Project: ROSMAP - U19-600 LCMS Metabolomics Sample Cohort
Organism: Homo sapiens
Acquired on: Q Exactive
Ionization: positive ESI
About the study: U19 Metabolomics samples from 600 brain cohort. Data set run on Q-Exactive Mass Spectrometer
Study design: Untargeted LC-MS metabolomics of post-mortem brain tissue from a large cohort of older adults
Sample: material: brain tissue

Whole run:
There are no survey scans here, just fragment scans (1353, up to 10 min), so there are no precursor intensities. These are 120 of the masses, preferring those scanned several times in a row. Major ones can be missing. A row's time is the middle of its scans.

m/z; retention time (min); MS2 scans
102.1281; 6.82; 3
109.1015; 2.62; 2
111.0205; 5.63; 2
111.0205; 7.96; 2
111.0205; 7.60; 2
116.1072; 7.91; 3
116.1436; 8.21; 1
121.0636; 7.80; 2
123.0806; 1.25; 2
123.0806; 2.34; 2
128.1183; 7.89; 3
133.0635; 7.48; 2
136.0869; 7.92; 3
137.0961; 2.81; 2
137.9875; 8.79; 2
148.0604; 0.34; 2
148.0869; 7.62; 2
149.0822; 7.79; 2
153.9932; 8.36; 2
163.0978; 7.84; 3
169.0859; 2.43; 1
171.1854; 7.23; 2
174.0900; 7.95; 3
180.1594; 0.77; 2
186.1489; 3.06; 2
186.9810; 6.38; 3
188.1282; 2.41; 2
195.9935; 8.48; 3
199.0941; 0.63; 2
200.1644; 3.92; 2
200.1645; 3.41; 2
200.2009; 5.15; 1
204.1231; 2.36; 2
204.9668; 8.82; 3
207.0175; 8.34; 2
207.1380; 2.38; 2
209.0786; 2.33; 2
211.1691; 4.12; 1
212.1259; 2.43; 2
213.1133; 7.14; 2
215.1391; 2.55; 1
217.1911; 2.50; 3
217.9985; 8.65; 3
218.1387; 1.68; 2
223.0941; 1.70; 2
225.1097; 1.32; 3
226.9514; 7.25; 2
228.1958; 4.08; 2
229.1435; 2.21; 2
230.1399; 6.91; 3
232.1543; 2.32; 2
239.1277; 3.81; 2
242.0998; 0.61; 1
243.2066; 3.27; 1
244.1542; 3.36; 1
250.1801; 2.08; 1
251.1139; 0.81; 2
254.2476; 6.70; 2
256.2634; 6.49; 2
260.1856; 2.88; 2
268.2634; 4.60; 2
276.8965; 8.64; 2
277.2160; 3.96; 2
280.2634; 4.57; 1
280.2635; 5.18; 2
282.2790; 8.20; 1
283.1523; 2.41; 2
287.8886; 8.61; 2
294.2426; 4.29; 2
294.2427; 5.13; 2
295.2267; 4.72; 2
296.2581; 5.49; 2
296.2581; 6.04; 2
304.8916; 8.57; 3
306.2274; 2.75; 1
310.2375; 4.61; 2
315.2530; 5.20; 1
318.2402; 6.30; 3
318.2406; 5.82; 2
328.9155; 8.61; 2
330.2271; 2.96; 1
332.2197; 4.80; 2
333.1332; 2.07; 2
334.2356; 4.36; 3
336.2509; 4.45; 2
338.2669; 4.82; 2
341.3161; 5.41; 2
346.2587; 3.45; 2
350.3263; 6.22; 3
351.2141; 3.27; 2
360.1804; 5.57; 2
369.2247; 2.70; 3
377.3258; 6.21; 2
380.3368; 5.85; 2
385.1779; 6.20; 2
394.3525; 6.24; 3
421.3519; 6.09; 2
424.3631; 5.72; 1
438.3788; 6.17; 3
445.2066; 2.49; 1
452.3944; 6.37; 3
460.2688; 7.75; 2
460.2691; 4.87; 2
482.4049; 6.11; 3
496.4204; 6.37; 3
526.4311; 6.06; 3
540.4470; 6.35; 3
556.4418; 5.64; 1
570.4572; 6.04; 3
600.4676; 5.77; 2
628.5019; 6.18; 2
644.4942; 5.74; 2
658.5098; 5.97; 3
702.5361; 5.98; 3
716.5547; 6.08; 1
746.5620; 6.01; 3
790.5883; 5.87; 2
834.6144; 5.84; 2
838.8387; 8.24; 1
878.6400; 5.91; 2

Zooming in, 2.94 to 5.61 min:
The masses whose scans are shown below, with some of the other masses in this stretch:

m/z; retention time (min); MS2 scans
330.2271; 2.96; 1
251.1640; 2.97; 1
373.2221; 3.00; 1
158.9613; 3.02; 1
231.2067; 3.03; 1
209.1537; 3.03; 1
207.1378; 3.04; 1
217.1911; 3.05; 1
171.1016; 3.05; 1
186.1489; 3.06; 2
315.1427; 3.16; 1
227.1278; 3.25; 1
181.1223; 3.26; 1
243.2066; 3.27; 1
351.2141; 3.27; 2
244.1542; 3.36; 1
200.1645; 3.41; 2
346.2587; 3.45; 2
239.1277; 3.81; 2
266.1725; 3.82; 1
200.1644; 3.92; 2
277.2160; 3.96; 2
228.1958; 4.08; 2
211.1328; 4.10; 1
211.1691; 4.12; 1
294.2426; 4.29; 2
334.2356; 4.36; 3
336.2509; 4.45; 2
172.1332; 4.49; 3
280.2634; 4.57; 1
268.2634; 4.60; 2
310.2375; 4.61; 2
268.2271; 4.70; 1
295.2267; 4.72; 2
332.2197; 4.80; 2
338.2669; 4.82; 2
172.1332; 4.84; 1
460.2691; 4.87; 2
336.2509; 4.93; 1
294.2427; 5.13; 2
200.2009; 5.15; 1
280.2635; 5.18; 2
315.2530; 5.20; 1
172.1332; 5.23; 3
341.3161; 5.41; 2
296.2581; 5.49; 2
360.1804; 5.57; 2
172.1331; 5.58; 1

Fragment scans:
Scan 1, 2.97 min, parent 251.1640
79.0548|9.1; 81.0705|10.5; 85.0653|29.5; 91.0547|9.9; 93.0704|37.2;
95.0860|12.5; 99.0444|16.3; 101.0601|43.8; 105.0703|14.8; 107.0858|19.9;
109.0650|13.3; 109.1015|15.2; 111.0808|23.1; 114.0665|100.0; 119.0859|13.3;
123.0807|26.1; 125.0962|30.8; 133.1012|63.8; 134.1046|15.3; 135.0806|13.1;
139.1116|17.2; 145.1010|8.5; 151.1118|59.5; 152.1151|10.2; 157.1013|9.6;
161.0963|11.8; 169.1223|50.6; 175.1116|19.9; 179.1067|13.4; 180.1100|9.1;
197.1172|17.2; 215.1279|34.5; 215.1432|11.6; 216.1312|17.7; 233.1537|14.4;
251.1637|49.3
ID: Composition C15H23O3+; not identified further.
Peak formulas, by exact mass: 79.0548: C6H7+ (loss of C9H16O3); 81.0705: C6H9+ (loss of C9H14O3); 85.0653: C5H9O+ (loss of C10H14O2); 91.0547: C7H7+ (loss of C8H16O3); 93.0704: C7H9+ (loss of C8H14O3); 95.0860: C7H11+ (loss of C8H12O3); 99.0444: C5H7O2+ (loss of C10H16O); 101.0601: C5H9O2+ (loss of C10H14O); 105.0703: C8H9+ (loss of C7H14O3); 107.0858: C8H11+ (loss of C7H12O3); 109.0650: C7H9O+ (loss of C8H14O2); 109.1015: C8H13+ (loss of C7H10O3); 111.0808: C7H11O+ (loss of C8H12O2); 119.0859: C9H11+ (loss of C6H12O3); 123.0807: C8H11O+ (loss of C7H12O2); 125.0962: C8H13O+ (loss of C7H10O2); 133.1012: C10H13+ (loss of C5H10O3); 135.0806: C9H11O+ (loss of C6H12O2); 139.1116: C9H15O+ (loss of C6H8O2); 145.1010: C11H13+ (loss of C4H10O3); 151.1118: C10H15O+ (loss of C5H8O2); 157.1013: C12H13+; 161.0963: C11H13O+ (loss of C4H10O2); 169.1223: C10H17O2+ (loss of C5H6O); 175.1116: C12H15O+ (loss of C3H8O2); 179.1067: C11H15O2+ (loss of C4H8O); 197.1172: C11H17O3+ (loss of C4H6); 215.1432: C15H19O+ (loss of 2 H2O); 233.1537: C15H21O2+ (loss of H2O); 251.1637: C15H23O3+ (precursor)

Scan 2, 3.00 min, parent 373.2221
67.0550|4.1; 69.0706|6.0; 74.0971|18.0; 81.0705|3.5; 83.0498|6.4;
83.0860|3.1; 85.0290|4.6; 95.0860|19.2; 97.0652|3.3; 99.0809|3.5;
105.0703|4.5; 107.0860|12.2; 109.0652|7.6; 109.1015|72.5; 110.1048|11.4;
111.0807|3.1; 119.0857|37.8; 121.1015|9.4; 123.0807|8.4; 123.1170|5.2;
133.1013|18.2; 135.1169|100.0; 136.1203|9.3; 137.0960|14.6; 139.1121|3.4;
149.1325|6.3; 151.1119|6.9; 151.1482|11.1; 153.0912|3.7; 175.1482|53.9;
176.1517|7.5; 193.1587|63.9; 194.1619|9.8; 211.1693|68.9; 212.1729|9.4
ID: Likely formula C19H32O7 ([M+H]+, ion C19H33O7+). Likely class: Fatty Acyls.
Candidates for C19H32O7 [M+H]+, with the chance of each: 12% CC1=CC(=O)CC(C)(C)C1CCC(C)OC1OC(CO)C(O)C(O)C1O; 88% none of these
Peak formulas, by exact mass: 67.0550: C5H7+; 69.0706: C5H9+; 83.0498: C5H7O+; 85.0290: C4H5O2+; 95.0860: C7H11+; 105.0703: C8H9+; 107.0860: C8H11+; 109.0652: C7H9O+; 109.1015: C8H13+; 119.0857: C9H11+; 121.1015: C9H13+; 123.0807: C8H11O+; 123.1170: C9H15+; 133.1013: C10H13+; 135.1169: C10H15+; 137.0960: C9H13O+; 149.1325: C11H17+; 151.1119: C10H15O+; 151.1482: C11H19+; 175.1482: C13H19+ (loss of C6H14O7); 193.1587: C13H21O+ (loss of C6H12O6); 211.1693: C13H23O2+ (loss of C6H10O5)

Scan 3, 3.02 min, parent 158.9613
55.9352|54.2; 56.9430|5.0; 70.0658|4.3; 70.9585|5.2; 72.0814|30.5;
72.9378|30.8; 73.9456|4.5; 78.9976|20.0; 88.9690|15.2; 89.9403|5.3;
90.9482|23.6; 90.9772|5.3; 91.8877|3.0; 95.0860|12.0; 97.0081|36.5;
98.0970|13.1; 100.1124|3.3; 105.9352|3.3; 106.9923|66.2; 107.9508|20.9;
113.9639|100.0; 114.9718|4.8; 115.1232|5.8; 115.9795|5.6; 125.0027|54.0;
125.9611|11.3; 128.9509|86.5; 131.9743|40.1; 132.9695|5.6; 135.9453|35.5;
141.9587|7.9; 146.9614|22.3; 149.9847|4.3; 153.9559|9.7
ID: Reads as salt cluster ion.

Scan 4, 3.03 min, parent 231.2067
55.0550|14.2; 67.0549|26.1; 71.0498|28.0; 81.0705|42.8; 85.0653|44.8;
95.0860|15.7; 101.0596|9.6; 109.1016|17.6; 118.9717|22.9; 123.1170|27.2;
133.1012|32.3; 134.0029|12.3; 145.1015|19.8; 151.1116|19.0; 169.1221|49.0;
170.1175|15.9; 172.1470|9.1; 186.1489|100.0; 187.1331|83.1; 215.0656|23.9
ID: Losses from the precursor: C2H7N to 186.1489. Low-mass fragments fit 123.1170 C9H15+, 101.0596 C5H9O2+, 85.0653 C5H9O+.

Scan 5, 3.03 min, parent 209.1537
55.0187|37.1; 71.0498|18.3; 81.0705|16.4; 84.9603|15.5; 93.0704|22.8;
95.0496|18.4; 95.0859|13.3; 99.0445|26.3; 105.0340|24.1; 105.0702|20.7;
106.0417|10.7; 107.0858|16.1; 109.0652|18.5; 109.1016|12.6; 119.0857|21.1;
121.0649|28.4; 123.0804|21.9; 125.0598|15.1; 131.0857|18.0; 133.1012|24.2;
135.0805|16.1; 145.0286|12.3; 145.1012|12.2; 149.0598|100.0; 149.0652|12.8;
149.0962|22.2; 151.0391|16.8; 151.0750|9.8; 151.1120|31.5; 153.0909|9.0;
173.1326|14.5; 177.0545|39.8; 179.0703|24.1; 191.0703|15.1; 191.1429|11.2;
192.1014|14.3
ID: Composition C13H21O2+; not identified further.
Peak formulas, by exact mass: 55.0187: C3H3O+ (loss of C10H18O); 71.0498: C4H7O+ (loss of C9H14O); 81.0705: C6H9+ (loss of C7H12O2); 93.0704: C7H9+ (loss of C6H12O2); 95.0496: C6H7O+ (loss of C7H14O); 95.0859: C7H11+ (loss of C6H10O2); 99.0445: C5H7O2+ (loss of C8H14); 105.0340: C7H5O+; 105.0702: C8H9+ (loss of C5H12O2); 106.0417: C7H6O+•; 107.0858: C8H11+ (loss of C5H10O2); 109.0652: C7H9O+ (loss of C6H12O); 109.1016: C8H13+ (loss of C5H8O2); 119.0857: C9H11+ (loss of C4H10O2); 121.0649: C8H9O+ (loss of C5H12O); 123.0804: C8H11O+ (loss of C5H10O); 125.0598: C7H9O2+ (loss of C6H12); 131.0857: C10H11+; 133.1012: C10H13+ (loss of C3H8O2); 135.0805: C9H11O+ (loss of C4H10O); 145.1012: C11H13+; 149.0962: C10H13O+ (loss of C3H8O); 151.0750: C9H11O2+ (loss of C4H10); 151.1120: C10H15O+ (loss of C3H6O); 153.0909: C9H13O2+ (loss of C4H8); 173.1326: C13H17+ (loss of 2 H2O); 191.1429: C13H19O+ (loss of H2O)

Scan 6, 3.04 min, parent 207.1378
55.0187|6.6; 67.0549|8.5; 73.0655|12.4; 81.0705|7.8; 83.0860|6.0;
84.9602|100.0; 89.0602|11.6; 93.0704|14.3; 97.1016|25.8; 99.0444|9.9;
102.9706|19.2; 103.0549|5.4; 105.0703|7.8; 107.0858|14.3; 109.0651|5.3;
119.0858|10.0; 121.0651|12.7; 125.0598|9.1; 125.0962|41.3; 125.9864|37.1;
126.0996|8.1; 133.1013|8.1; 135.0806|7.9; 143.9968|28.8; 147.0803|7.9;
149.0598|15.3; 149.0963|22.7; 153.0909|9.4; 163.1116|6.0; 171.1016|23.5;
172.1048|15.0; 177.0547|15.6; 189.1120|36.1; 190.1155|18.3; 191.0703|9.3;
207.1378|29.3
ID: Likely formula C13H18O2 ([M+H]+, ion C13H19O2+). Much of the strong signal is not assigned to this ion.

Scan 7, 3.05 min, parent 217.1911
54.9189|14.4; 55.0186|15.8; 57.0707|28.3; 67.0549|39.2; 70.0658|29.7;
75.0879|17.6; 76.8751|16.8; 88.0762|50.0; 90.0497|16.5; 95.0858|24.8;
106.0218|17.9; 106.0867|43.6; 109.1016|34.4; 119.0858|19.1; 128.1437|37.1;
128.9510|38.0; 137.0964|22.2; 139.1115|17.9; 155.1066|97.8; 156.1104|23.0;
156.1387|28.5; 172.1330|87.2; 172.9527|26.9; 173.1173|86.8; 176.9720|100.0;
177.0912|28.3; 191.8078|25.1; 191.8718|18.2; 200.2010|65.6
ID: Ion formula probably C11H25N2O2+. This ion alone may not settle the call. Much of the strong signal is not assigned to this ion.

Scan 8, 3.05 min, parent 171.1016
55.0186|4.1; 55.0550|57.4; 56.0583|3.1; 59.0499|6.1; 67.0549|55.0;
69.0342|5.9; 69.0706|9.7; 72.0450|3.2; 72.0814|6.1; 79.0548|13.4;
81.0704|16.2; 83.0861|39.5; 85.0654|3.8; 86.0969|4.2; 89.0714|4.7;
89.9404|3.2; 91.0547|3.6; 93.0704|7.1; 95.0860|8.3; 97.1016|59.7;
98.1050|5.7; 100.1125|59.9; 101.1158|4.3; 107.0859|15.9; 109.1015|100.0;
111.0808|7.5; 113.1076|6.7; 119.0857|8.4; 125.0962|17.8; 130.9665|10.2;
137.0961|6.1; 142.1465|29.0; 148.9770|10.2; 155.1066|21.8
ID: Likely formula C9H14O3 ([M+H]+, ion C9H15O3+).
Peak formulas, by exact mass: 55.0186: C3H3O+ (loss of C6H12O2); 55.0550: C4H7+ (loss of C5H8O3); 59.0499: C3H7O+ (loss of C6H8O2); 67.0549: C5H7+ (loss of C4H8O3); 69.0342: C4H5O+ (loss of C5H10O2); 69.0706: C5H9+ (loss of C4H6O3); 79.0548: C6H7+ (loss of C3H8O3); 81.0704: C6H9+ (loss of C3H6O3); 83.0861: C6H11+ (loss of C3H4O3); 93.0704: C7H9+ (loss of C2H6O3); 95.0860: C7H11+ (loss of C2H4O3); 97.1016: C7H13+ (loss of C2H2O3); 107.0859: C8H11+ (loss of CH2O2 + H2O); 109.1015: C8H13+ (loss of CH2O3); 111.0808: C7H11O+ (loss of C2H4O2); 125.0962: C8H13O+ (loss of CH2O2)

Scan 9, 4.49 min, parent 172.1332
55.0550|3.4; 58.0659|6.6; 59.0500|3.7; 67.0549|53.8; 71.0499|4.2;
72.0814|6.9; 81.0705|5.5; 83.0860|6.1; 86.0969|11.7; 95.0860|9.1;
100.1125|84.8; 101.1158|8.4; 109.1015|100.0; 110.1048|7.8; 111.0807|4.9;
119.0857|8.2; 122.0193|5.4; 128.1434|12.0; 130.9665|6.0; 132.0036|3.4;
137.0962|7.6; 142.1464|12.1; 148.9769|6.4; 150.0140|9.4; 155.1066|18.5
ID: Composition C9H18NO2+; not identified further.
Peak formulas, by exact mass: 67.0549: C5H7+ (loss of C4H11NO2); 71.0499: C4H7O+ (loss of C5H11NO); 81.0705: C6H9+ (loss of C3H9NO2); 83.0860: C6H11+ (loss of C3H7NO2); 95.0860: C7H11+ (loss of C2H7NO2); 109.1015: C8H13+ (loss of CH5NO2); 111.0807: C7H11O+ (loss of C2H7NO); 119.0857: C9H11+ (loss of 2 H2O + NH3); 137.0962: C9H13O+ (loss of H2O + NH3); 155.1066: C9H15O2+ (loss of NH3)

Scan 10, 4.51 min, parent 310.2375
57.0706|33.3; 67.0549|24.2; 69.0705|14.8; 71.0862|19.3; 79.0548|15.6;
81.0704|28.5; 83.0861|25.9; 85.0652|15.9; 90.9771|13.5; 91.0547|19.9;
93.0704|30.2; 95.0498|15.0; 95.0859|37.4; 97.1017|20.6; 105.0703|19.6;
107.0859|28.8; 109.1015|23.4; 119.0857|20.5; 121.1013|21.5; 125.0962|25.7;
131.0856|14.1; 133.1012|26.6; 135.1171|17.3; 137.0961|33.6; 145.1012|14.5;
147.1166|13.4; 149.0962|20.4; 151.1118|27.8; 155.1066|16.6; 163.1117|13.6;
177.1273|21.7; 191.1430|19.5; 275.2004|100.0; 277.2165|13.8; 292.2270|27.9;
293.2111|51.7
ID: Composition C18H32NO3+; not identified further.
Peak formulas, by exact mass: 57.0706: C4H9+; 67.0549: C5H7+; 69.0705: C5H9+; 71.0862: C5H11+; 79.0548: C6H7+; 81.0704: C6H9+; 83.0861: C6H11+; 85.0652: C5H9O+; 91.0547: C7H7+; 93.0704: C7H9+; 95.0498: C6H7O+; 95.0859: C7H11+; 97.1017: C7H13+; 105.0703: C8H9+; 107.0859: C8H11+; 109.1015: C8H13+; 119.0857: C9H11+ (loss of C9H21NO3); 121.1013: C9H13+ (loss of C9H19NO3); 125.0962: C8H13O+ (loss of C10H19NO2); 131.0856: C10H11+; 133.1012: C10H13+ (loss of C8H19NO3); 135.1171: C10H15+ (loss of C8H17NO3); 137.0961: C9H13O+ (loss of C9H19NO2); 145.1012: C11H13+; 147.1166: C11H15+ (loss of C7H17NO3); 149.0962: C10H13O+ (loss of C8H19NO2); 151.1118: C10H15O+ (loss of C8H17NO2); 155.1066: C9H15O2+ (loss of C9H17NO); 163.1117: C11H15O+ (loss of C7H17NO2); 177.1273: C12H17O+ (loss of C6H15NO2); 191.1430: C13H19O+ (loss of C5H13NO2); 275.2004: C18H27O2+ (loss of H2O + NH3); 292.2270: C18H30NO2+ (loss of H2O); 293.2111: C18H29O3+ (loss of NH3)

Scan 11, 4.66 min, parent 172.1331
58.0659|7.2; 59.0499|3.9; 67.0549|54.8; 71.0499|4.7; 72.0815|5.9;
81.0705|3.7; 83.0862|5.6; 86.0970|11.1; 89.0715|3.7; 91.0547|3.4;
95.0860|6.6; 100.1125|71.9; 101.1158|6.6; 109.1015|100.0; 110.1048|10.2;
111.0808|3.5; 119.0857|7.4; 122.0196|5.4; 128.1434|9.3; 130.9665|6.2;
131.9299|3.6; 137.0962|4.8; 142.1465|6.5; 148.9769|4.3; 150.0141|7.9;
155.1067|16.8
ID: Composition C9H18NO2+; not identified further.
Peak formulas, by exact mass: 67.0549: C5H7+ (loss of C4H11NO2); 71.0499: C4H7O+ (loss of C5H11NO); 83.0862: C6H11+ (loss of C3H7NO2); 95.0860: C7H11+ (loss of C2H7NO2); 109.1015: C8H13+ (loss of CH5NO2); 119.0857: C9H11+ (loss of 2 H2O + NH3); 137.0962: C9H13O+ (loss of H2O + NH3); 155.1067: C9H15O2+ (loss of NH3)

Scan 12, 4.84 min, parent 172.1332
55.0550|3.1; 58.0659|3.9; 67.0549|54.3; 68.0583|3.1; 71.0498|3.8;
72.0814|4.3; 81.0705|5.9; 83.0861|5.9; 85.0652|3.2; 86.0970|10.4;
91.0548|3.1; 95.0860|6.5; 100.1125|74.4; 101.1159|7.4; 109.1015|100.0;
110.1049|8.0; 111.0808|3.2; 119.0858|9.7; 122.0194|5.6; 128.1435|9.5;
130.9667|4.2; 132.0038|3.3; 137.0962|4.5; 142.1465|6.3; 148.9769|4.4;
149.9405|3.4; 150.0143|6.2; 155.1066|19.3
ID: Composition C9H18NO2+; not identified further.
Peak formulas, by exact mass: 67.0549: C5H7+ (loss of C4H11NO2); 81.0705: C6H9+ (loss of C3H9NO2); 83.0861: C6H11+ (loss of C3H7NO2); 95.0860: C7H11+ (loss of C2H7NO2); 109.1015: C8H13+ (loss of CH5NO2); 119.0858: C9H11+ (loss of 2 H2O + NH3); 137.0962: C9H13O+ (loss of H2O + NH3); 155.1066: C9H15O2+ (loss of NH3)

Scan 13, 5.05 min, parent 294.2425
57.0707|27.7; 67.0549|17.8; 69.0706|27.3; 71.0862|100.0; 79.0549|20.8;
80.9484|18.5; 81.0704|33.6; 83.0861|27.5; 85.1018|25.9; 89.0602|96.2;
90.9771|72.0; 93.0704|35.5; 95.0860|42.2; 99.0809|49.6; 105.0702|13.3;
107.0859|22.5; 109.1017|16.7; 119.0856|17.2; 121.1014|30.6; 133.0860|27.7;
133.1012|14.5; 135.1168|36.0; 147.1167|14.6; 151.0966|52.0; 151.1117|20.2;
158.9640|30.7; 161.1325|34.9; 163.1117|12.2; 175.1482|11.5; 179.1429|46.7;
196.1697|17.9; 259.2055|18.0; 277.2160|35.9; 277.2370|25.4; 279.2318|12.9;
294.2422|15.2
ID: Composition C18H32NO2+; not identified further.
Peak formulas, by exact mass: 57.0707: C4H9+; 67.0549: C5H7+; 69.0706: C5H9+; 71.0862: C5H11+; 79.0549: C6H7+; 81.0704: C6H9+; 83.0861: C6H11+; 85.1018: C6H13+; 93.0704: C7H9+; 95.0860: C7H11+ (loss of C11H21NO2); 99.0809: C6H11O+ (loss of C12H21NO); 105.0702: C8H9+ (loss of C10H23NO2); 107.0859: C8H11+ (loss of C10H21NO2); 109.1017: C8H13+ (loss of C10H19NO2); 119.0856: C9H11+ (loss of C9H21NO2); 121.1014: C9H13+ (loss of C9H19NO2); 133.1012: C10H13+ (loss of C8H19NO2); 135.1168: C10H15+ (loss of C8H17NO2); 147.1167: C11H15+ (loss of C7H17NO2); 151.1117: C10H15O+ (loss of C8H17NO); 161.1325: C12H17+ (loss of C6H15NO2); 163.1117: C11H15O+ (loss of C7H17NO); 175.1482: C13H19+ (loss of C5H13NO2); 179.1429: C12H19O+ (loss of C6H13NO); 196.1697: C12H22NO+ (loss of C6H10O); 259.2055: C18H27O+ (loss of H2O + NH3); 277.2160: C18H29O2+ (loss of NH3); 294.2422: C18H32NO2+ (precursor)

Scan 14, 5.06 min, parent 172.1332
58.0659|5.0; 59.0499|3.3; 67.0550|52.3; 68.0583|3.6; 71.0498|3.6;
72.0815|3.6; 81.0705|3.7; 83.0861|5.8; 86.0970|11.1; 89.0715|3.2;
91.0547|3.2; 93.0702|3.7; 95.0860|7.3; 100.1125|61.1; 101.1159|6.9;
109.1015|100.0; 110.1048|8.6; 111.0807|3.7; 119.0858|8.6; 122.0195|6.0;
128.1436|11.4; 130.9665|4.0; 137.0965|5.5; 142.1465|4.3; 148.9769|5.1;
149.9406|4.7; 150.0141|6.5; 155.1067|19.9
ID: Composition C9H18NO2+; not identified further.
Peak formulas, by exact mass: 67.0550: C5H7+ (loss of C4H11NO2); 83.0861: C6H11+ (loss of C3H7NO2); 95.0860: C7H11+ (loss of C2H7NO2); 109.1015: C8H13+ (loss of CH5NO2); 119.0858: C9H11+ (loss of 2 H2O + NH3); 137.0965: C9H13O+ (loss of H2O + NH3); 155.1067: C9H15O2+ (loss of NH3)

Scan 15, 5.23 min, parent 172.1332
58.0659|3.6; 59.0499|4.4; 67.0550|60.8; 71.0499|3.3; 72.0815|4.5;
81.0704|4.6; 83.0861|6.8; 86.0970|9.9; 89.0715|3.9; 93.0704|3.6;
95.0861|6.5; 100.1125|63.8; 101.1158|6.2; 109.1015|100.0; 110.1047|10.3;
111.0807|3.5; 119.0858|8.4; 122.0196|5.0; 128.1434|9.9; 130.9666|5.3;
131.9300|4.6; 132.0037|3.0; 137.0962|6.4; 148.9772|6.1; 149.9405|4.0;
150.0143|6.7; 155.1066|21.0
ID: Composition C9H18NO2+; not identified further.
Peak formulas, by exact mass: 59.0499: C3H7O+ (loss of C6H11NO); 67.0550: C5H7+ (loss of C4H11NO2); 81.0704: C6H9+ (loss of C3H9NO2); 83.0861: C6H11+ (loss of C3H7NO2); 95.0861: C7H11+ (loss of C2H7NO2); 109.1015: C8H13+ (loss of CH5NO2); 119.0858: C9H11+ (loss of 2 H2O + NH3); 137.0962: C9H13O+ (loss of H2O + NH3); 155.1066: C9H15O2+ (loss of NH3)

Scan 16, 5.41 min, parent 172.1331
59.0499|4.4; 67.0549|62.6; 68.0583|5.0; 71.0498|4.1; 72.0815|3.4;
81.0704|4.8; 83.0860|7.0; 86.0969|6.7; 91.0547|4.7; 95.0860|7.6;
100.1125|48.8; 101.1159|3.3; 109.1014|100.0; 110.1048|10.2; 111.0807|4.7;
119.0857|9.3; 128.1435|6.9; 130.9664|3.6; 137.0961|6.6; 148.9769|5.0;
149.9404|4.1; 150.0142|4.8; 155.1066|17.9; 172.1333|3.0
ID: Composition C9H18NO2+; not identified further.
Peak formulas, by exact mass: 59.0499: C3H7O+ (loss of C6H11NO); 67.0549: C5H7+ (loss of C4H11NO2); 71.0498: C4H7O+ (loss of C5H11NO); 81.0704: C6H9+ (loss of C3H9NO2); 83.0860: C6H11+ (loss of C3H7NO2); 91.0547: C7H7+; 95.0860: C7H11+ (loss of C2H7NO2); 109.1014: C8H13+ (loss of CH5NO2); 111.0807: C7H11O+ (loss of C2H7NO); 119.0857: C9H11+ (loss of 2 H2O + NH3); 137.0961: C9H13O+ (loss of H2O + NH3); 155.1066: C9H15O2+ (loss of NH3); 172.1333: C9H18NO2+ (precursor)

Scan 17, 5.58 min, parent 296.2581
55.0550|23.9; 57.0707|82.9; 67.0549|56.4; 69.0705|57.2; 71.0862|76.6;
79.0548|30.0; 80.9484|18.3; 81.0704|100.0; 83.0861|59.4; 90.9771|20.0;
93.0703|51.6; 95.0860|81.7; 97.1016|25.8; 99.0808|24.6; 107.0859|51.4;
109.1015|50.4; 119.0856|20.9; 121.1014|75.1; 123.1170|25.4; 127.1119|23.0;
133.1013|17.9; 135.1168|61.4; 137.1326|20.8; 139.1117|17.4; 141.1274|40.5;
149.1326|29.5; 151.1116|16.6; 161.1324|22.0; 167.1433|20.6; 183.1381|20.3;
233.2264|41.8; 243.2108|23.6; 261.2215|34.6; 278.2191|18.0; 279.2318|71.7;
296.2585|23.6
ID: Composition C18H34NO2+; not identified further.
Peak formulas, by exact mass: 55.0550: C4H7+; 57.0707: C4H9+; 67.0549: C5H7+; 69.0705: C5H9+; 71.0862: C5H11+; 79.0548: C6H7+; 81.0704: C6H9+; 83.0861: C6H11+; 93.0703: C7H9+; 95.0860: C7H11+; 97.1016: C7H13+ (loss of C11H21NO2); 99.0808: C6H11O+ (loss of C12H23NO); 107.0859: C8H11+ (loss of C10H23NO2); 109.1015: C8H13+ (loss of C10H21NO2); 119.0856: C9H11+; 121.1014: C9H13+ (loss of C9H21NO2); 123.1170: C9H15+ (loss of C9H19NO2); 127.1119: C8H15O+ (loss of C10H19NO); 133.1013: C10H13+; 135.1168: C10H15+ (loss of C8H19NO2); 137.1326: C10H17+ (loss of C8H17NO2); 139.1117: C9H15O+ (loss of C9H19NO); 141.1274: C9H17O+ (loss of C9H17NO); 149.1326: C11H17+ (loss of C7H17NO2); 151.1116: C10H15O+ (loss of C8H19NO); 161.1324: C12H17+; 167.1433: C11H19O+ (loss of C7H15NO); 183.1381: C11H19O2+ (loss of C7H15N); 233.2264: C17H29+ (loss of CH5NO2); 243.2108: C18H27+ (loss of 2 H2O + NH3); 261.2215: C18H29O+ (loss of H2O + NH3); 279.2318: C18H31O2+ (loss of NH3); 296.2585: C18H34NO2+ (precursor)

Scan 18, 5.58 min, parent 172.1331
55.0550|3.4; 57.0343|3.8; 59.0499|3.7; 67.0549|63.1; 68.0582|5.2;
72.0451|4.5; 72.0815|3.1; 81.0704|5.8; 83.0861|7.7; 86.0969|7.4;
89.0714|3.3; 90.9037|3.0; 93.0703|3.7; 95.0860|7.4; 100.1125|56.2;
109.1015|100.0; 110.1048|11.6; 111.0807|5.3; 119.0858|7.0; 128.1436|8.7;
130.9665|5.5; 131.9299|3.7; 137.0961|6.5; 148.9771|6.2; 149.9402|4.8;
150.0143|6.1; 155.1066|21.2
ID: Composition C9H18NO2+; not identified further.
Peak formulas, by exact mass: 67.0549: C5H7+ (loss of C4H11NO2); 81.0704: C6H9+ (loss of C3H9NO2); 83.0861: C6H11+ (loss of C3H7NO2); 95.0860: C7H11+ (loss of C2H7NO2); 109.1015: C8H13+ (loss of CH5NO2); 111.0807: C7H11O+ (loss of C2H7NO); 119.0858: C9H11+ (loss of 2 H2O + NH3); 137.0961: C9H13O+ (loss of H2O + NH3); 155.1066: C9H15O2+ (loss of NH3)

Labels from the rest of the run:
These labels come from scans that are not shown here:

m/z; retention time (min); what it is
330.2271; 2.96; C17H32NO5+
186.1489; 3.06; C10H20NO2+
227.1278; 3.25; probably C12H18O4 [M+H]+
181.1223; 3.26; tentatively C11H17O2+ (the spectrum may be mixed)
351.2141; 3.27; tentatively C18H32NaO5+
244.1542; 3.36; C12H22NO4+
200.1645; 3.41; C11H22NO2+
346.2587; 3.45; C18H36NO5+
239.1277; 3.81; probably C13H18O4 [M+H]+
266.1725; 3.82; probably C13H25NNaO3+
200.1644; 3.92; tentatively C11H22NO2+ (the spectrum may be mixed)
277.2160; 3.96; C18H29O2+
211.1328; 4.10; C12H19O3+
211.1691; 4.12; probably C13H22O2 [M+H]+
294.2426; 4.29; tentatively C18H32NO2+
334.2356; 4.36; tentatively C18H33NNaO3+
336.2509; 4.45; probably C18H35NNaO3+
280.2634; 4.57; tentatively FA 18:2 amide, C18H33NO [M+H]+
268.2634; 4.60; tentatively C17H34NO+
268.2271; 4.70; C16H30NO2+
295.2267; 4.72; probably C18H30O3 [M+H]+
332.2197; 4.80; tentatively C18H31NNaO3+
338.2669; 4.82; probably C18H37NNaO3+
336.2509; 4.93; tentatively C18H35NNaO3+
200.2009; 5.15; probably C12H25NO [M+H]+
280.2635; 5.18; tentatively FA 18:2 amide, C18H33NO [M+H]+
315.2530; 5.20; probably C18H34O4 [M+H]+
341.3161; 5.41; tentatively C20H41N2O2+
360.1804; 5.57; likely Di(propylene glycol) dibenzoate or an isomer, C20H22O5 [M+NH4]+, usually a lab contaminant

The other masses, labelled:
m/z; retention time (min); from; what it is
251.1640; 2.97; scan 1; C15H23O3+
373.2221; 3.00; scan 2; probably C19H32O7 [M+H]+
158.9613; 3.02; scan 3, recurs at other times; probably a salt cluster ion (perhaps background, or a peak's tail)
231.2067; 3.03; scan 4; unassigned
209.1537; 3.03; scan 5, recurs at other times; C13H21O2+ (perhaps background, or a peak's tail)
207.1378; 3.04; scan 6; probably C13H18O2 [M+H]+ (the spectrum may be mixed)
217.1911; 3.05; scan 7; tentatively C11H25N2O2+ (the spectrum may be mixed)
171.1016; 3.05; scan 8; probably C9H14O3 [M+H]+
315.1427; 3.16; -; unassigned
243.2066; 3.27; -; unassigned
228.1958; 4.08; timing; probably [M+NH4]+ of the molecule that gives 211.1691 (C13H22O2)
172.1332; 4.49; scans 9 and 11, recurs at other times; C9H18NO2+ (perhaps background, or a peak's tail)
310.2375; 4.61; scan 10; C18H32NO3+
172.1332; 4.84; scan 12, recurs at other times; C9H18NO2+ (perhaps background, or a peak's tail)
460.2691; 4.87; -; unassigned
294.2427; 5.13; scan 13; C18H32NO2+
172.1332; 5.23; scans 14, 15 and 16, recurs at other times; C9H18NO2+ (perhaps background, or a peak's tail)
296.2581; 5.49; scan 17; C18H34NO2+
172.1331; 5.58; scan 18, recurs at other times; C9H18NO2+ (perhaps background, or a peak's tail)

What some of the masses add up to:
- At 4.12 min, 2 masses probably come from one molecule, C13H22O2: 211.1691 [M+H]+ and 228.1958 [M+NH4]+.